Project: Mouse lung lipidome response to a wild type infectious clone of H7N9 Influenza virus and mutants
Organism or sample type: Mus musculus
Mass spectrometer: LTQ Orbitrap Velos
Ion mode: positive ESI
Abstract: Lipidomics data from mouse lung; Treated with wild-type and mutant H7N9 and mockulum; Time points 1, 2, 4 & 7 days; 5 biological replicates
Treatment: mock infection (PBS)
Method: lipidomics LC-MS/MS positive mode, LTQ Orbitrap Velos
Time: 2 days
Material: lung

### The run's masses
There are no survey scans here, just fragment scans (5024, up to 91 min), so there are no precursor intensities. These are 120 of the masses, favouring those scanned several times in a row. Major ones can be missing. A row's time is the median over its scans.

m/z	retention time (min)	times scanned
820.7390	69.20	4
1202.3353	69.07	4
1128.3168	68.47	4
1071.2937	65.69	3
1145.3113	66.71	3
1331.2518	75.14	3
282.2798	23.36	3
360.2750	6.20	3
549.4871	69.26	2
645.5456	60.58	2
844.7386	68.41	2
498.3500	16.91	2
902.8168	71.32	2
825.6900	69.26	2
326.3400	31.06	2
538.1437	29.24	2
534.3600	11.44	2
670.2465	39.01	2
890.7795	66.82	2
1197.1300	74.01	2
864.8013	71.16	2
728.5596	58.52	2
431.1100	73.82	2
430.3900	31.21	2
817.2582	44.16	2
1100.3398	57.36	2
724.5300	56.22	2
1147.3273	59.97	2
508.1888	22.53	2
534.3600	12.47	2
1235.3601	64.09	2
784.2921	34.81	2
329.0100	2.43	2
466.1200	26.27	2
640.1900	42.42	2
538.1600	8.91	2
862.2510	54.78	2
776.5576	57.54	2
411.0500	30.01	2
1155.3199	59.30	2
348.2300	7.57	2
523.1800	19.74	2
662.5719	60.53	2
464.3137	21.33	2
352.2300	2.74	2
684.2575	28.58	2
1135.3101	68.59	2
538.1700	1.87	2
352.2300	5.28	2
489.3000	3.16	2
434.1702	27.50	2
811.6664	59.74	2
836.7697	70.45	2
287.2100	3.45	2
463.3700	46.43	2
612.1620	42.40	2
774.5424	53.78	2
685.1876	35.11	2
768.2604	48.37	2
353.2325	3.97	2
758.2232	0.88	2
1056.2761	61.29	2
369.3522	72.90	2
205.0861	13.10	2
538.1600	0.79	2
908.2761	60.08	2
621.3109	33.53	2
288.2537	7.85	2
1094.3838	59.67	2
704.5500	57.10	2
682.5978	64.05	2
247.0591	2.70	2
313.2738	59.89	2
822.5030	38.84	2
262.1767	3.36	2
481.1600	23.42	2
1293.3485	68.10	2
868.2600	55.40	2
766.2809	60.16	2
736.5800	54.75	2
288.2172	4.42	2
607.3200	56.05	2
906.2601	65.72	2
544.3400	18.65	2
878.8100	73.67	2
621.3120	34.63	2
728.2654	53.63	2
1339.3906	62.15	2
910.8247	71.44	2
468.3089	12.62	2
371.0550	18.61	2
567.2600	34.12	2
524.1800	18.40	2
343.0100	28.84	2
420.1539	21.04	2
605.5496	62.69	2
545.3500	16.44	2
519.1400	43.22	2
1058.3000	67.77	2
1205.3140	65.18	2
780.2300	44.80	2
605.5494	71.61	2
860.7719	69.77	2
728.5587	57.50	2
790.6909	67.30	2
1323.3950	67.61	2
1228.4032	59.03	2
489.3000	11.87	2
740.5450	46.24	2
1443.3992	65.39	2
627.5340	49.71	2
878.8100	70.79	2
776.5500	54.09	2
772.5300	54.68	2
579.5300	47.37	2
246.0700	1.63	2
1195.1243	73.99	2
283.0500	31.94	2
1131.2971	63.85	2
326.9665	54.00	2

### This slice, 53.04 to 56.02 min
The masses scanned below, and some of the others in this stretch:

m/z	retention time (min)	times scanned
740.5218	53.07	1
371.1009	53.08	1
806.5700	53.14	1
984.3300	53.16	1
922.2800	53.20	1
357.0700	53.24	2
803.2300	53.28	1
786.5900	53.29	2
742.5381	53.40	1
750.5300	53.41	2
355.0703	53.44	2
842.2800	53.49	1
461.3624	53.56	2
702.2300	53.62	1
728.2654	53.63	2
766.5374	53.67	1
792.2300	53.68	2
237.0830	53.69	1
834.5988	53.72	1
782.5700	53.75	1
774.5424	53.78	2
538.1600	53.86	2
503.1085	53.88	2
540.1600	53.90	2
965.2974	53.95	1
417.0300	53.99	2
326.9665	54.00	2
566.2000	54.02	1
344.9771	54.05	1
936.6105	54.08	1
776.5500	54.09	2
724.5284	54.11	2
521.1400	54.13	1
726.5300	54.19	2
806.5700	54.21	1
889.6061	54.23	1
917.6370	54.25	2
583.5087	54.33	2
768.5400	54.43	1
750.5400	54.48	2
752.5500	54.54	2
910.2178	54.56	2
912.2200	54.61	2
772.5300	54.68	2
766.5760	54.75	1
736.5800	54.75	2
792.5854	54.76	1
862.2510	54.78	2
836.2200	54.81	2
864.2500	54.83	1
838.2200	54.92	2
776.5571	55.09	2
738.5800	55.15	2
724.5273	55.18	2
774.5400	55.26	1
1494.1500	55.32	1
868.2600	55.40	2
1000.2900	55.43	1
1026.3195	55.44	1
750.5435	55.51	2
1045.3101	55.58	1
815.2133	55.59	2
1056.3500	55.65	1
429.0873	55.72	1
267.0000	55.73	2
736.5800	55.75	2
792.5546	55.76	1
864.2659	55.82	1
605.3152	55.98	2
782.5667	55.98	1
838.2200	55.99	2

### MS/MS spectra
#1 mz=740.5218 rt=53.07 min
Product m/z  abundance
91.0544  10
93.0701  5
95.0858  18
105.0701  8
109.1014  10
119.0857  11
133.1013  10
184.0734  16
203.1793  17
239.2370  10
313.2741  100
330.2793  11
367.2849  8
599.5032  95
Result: Ion formula C41H75NO8P+; adduct and structure open. Likely class: Glycerophospholipids.
Peak formulas, by exact mass: 599.5032 C39H67O4+; 367.2849 C22H39O4+; 330.2793 C22H36NO+; 313.2741 C19H37O3+; 239.2370 C16H31O+; 203.1793 C15H23+; 184.0734 C5H15NO4P+; 133.1013 C10H13+; 119.0857 C9H11+; 109.1014 C8H13+; 105.0701 C8H9+; 95.0858 C7H11+; 93.0701 C7H9+; 91.0544 C7H7+

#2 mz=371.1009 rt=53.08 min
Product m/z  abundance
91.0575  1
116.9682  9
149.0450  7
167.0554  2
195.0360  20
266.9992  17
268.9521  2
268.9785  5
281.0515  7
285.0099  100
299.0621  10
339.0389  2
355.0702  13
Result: Reads as siloxane background ion.

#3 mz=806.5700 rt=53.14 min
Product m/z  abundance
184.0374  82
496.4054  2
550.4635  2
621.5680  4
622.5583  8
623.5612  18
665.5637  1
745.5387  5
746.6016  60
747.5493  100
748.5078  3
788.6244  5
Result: Ion formula probably C46H81NO8P+. This spectrum alone may not be enough to confirm it.

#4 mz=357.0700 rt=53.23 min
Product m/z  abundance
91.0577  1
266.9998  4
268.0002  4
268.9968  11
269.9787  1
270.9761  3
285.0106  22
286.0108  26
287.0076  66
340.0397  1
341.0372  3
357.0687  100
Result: Reads as inorganic or metal-containing ion. A better scan would help confirm this.

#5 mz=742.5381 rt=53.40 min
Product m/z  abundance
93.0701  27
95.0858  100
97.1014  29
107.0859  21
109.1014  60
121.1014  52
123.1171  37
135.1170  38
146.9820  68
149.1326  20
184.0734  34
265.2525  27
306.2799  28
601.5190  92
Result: Ion formula C41H77NO8P+; adduct and structure open. A better scan would help confirm this.
Peak formulas, by exact mass: 601.5190 C39H69O4+; 306.2799 C20H36NO+; 265.2525 C18H33O+; 184.0734 C5H15NO4P+; 149.1326 C11H17+; 135.1170 C10H15+; 123.1171 C9H15+; 121.1014 C9H13+; 109.1014 C8H13+; 107.0859 C8H11+; 97.1014 C7H13+; 95.0858 C7H11+; 93.0701 C7H9+

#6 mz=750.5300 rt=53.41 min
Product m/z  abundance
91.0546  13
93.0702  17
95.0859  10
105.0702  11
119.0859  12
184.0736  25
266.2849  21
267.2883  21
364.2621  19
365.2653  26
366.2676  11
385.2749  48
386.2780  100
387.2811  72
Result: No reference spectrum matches. Formula: undetermined. Fragments with one fitting formula: 119.0859 C9H11+, 105.0702 C8H9+, 95.0859 C7H11+, 93.0702 C7H9+, 91.0546 C7H7+.

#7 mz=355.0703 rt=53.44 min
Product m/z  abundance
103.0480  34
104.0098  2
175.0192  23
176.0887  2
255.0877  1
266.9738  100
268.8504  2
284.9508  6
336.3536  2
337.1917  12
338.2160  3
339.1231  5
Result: Reads as siloxane background ion. A better scan would help confirm this.

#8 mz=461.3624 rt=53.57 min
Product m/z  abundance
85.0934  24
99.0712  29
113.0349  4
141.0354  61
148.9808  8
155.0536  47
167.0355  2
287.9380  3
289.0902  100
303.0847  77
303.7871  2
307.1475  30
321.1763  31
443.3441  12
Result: Ion formula probably C29H49O4+. A better scan would help confirm this. Much of the strong signal is not assigned to this ion.

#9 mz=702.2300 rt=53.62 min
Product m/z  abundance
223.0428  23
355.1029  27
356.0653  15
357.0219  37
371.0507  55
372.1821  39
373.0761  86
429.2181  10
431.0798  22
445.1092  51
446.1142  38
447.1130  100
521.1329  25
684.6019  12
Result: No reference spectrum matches. Formula candidates: C36H36N3O12+ 0.12.

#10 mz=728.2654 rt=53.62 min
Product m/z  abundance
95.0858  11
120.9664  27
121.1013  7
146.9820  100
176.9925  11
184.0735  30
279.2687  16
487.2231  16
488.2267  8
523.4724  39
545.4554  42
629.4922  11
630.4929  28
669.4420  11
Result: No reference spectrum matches. Formula: undetermined. Fragments with one fitting formula: 121.1013 C9H13+, 95.0858 C7H11+.

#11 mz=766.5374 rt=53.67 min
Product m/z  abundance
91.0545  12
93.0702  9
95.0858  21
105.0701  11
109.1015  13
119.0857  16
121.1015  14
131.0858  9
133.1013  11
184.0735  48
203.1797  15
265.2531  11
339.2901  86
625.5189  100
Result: Ion formula C43H77NO8P+; adduct and structure open.
Peak formulas, by exact mass: 339.2901 C21H39O3+; 265.2531 C18H33O+; 203.1797 C15H23+; 184.0735 C5H15NO4P+; 133.1013 C10H13+; 131.0858 C10H11+; 121.1015 C9H13+; 119.0857 C9H11+; 109.1015 C8H13+; 105.0701 C8H9+; 95.0858 C7H11+; 93.0702 C7H9+; 91.0545 C7H7+

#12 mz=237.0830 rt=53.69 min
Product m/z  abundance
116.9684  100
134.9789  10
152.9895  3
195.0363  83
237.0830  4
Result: Reads as inorganic or metal-containing ion.

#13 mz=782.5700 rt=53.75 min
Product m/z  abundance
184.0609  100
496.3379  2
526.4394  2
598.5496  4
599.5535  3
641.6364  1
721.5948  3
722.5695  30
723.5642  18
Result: Likely the lipid PC 36:4 (C44H80NO8P, [M+H]+).
Peak formulas, by exact mass: 184.0609 C8H10NO4+

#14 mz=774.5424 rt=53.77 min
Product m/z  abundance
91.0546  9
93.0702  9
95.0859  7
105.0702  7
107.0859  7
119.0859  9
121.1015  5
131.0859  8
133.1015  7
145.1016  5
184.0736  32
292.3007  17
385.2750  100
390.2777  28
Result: Ion formula C45H77NO7P+; adduct and structure open.
Peak formulas, by exact mass: 390.2777 C20H41NO4P+; 385.2750 C25H37O3+; 292.3007 C20H38N+; 184.0736 C5H15NO4P+; 145.1016 C11H13+; 133.1015 C10H13+; 131.0859 C10H11+; 121.1015 C9H13+; 119.0859 C9H11+; 107.0859 C8H11+; 105.0702 C8H9+; 95.0859 C7H11+; 93.0702 C7H9+; 91.0546 C7H7+

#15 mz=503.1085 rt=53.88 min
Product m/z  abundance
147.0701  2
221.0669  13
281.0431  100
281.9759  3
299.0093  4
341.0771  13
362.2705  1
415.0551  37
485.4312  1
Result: Reads as siloxane background ion.

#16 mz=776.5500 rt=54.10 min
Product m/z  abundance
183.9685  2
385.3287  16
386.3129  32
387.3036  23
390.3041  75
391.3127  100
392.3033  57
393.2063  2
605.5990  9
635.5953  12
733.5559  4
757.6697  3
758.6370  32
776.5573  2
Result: Ion formula probably C45H77NO7P+. The selected precursor is its M+2 isotope peak.

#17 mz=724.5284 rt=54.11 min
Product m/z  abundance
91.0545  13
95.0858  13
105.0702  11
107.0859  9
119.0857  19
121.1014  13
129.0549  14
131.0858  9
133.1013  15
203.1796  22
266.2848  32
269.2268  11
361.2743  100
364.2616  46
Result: Ion formula C41H75NO7P+; adduct and structure open. Likely class: Glycerophospholipids.
Peak formulas, by exact mass: 364.2616 C18H39NO4P+; 361.2743 C23H37O3+; 269.2268 C20H29+; 266.2848 C18H36N+; 203.1796 C15H23+; 133.1013 C10H13+; 131.0858 C10H11+; 129.0549 C6H9O3+; 121.1014 C9H13+; 119.0857 C9H11+; 107.0859 C8H11+; 105.0702 C8H9+; 95.0858 C7H11+; 91.0545 C7H7+

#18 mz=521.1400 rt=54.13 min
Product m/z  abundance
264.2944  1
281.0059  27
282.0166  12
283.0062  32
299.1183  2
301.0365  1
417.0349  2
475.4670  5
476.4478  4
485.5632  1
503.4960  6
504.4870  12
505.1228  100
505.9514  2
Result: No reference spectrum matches. Formula candidates: C15H31N4O12P2+ 0.18.

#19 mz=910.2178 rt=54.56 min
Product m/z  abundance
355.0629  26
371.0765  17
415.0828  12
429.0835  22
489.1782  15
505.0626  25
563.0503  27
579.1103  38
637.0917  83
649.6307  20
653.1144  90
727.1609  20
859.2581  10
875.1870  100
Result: Reads as siloxane background ion. A better scan would help confirm this.

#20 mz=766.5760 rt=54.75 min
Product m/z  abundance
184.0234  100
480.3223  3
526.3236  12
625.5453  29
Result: Ion formula probably C44H81NO7P+. A better scan would help confirm this.

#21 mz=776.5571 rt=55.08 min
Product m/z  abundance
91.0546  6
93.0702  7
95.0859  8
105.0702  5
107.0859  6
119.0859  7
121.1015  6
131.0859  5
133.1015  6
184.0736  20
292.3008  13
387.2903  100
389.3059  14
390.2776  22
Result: Ion formula C45H79NO7P+; adduct and structure open.
Peak formulas, by exact mass: 390.2776 C20H41NO4P+; 389.3059 C25H41O3+; 387.2903 C25H39O3+; 292.3008 C20H38N+; 184.0736 C5H15NO4P+; 133.1015 C10H13+; 131.0859 C10H11+; 121.1015 C9H13+; 119.0859 C9H11+; 107.0859 C8H11+; 105.0702 C8H9+; 95.0859 C7H11+; 93.0702 C7H9+; 91.0546 C7H7+

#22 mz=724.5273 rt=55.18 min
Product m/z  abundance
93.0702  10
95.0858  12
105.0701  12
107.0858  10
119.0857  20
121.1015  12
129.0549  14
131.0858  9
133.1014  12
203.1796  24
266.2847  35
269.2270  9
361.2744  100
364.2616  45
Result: Ion formula C41H75NO7P+; adduct and structure open.
Peak formulas, by exact mass: 364.2616 C18H39NO4P+; 361.2744 C23H37O3+; 269.2270 C20H29+; 266.2847 C18H36N+; 203.1796 C15H23+; 133.1014 C10H13+; 131.0858 C10H11+; 129.0549 C6H9O3+; 121.1015 C9H13+; 119.0857 C9H11+; 107.0858 C8H11+; 105.0701 C8H9+; 95.0858 C7H11+; 93.0702 C7H9+

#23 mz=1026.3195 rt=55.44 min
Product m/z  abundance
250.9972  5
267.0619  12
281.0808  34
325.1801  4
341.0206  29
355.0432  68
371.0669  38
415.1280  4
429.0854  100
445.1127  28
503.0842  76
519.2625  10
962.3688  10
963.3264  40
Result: Ion formula probably C39H63N7O17P3S+.
Candidates for C39H62N7O17P3S [M+H]+, with the chance of each: octadecatetraenoyl-CoA, CCC=CCC=CCC=CCC=CCCCCC(=O)SCCNC(=O)CCNC(=O)C(O)C(C)(C)COP(=O)(O)OP(=O)(O)OCC1OC(n2cnc3c(N)ncnc32)C(O)C1OP(=O)(O)O 15%; other 85%

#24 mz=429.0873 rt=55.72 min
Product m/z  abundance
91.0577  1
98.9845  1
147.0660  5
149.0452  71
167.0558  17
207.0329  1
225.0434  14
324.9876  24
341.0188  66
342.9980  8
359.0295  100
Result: Reads as siloxane background ion.

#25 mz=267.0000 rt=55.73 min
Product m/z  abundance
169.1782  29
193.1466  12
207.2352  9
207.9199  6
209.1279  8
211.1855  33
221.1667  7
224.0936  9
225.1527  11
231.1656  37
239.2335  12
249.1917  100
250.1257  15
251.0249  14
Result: Reads as inorganic or metal-containing ion. A better scan would help confirm this.

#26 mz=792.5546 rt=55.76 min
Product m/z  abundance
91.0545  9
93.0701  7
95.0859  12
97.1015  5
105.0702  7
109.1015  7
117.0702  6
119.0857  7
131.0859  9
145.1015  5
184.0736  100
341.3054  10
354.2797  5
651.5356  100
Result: Ion formula probably C45H79NO8P+.
Peak formulas, by exact mass: 651.5356 C43H71O4+; 354.2797 C24H36NO+; 341.3054 C21H41O3+; 184.0736 C5H15NO4P+; 145.1015 C11H13+; 131.0859 C10H11+; 119.0857 C9H11+; 117.0702 C9H9+; 109.1015 C8H13+; 105.0702 C8H9+; 97.1015 C7H13+; 95.0859 C7H11+; 93.0701 C7H9+; 91.0545 C7H7+

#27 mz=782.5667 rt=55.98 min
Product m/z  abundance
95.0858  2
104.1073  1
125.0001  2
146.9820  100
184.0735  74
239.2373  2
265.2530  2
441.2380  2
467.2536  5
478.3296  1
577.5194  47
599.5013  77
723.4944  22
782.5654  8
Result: Lipid PC 34:1 (C42H82NO8P, [M+Na]+); chains and positions are not fixed.
Peak formulas, by exact mass: 782.5654 C42H82NNaO8P+ precursor; 723.4944 C39H73NaO8P+ loss of C3H9N; 599.5013 C37H68NaO4+; 467.2536 C23H41NaO6P+; 146.9820 C2H5NaO4P+

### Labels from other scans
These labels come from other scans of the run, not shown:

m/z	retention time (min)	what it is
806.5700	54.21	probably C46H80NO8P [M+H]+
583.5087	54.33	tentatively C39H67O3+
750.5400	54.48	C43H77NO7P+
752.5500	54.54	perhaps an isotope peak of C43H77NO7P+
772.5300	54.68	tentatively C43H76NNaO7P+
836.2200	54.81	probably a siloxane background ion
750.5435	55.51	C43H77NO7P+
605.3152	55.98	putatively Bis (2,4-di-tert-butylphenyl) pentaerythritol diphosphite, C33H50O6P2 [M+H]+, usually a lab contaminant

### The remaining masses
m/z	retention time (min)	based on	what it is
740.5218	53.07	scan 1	C41H75NO8P+
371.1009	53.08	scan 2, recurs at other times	probably a siloxane background ion (perhaps background, or a peak's tail)
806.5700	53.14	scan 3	tentatively C46H81NO8P+
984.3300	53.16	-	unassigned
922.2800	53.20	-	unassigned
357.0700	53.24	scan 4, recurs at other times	probably an inorganic or metal-containing ion (perhaps background, or a peak's tail)
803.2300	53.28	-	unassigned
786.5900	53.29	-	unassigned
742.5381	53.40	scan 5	probably C41H77NO8P+
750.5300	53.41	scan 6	unassigned
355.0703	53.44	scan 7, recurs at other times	probably a siloxane background ion (perhaps background, or a peak's tail)
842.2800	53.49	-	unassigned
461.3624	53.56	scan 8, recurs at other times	tentatively C29H49O4+ (the spectrum may be mixed) (perhaps background, or a peak's tail)
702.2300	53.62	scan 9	unassigned
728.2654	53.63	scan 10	unassigned
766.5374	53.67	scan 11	C43H77NO8P+
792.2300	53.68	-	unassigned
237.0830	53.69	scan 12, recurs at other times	probably an inorganic or metal-containing ion (perhaps background, or a peak's tail)
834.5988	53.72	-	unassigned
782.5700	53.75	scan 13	likely PC 36:4, C44H80NO8P [M+H]+
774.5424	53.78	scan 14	C45H77NO7P+
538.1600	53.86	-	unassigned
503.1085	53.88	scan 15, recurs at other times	probably a siloxane background ion (perhaps background, or a peak's tail)
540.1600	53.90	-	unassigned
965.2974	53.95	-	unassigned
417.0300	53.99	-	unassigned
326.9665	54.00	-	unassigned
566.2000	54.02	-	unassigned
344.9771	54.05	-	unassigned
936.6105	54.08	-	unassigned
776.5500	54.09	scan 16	perhaps an isotope peak of C45H77NO7P+
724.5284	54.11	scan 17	C41H75NO7P+
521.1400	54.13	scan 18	unassigned
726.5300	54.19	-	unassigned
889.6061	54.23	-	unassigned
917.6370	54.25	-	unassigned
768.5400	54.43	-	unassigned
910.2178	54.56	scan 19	probably a siloxane background ion
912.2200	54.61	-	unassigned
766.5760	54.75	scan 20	tentatively C44H81NO7P+
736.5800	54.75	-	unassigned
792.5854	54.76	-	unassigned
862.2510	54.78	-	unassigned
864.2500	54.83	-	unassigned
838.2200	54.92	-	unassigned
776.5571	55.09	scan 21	C45H79NO7P+
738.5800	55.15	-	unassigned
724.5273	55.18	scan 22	C41H75NO7P+
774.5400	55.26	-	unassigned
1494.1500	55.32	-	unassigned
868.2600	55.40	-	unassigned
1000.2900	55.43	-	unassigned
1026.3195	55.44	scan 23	tentatively C39H63N7O17P3S+
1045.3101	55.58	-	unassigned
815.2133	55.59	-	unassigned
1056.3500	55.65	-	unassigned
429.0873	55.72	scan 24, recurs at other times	probably a siloxane background ion (perhaps background, or a peak's tail)
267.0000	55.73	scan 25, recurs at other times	probably an inorganic or metal-containing ion (perhaps background, or a peak's tail)
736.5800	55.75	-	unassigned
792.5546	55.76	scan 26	tentatively C45H79NO8P+
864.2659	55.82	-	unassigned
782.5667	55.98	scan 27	PC 34:1, C42H82NO8P [M+Na]+
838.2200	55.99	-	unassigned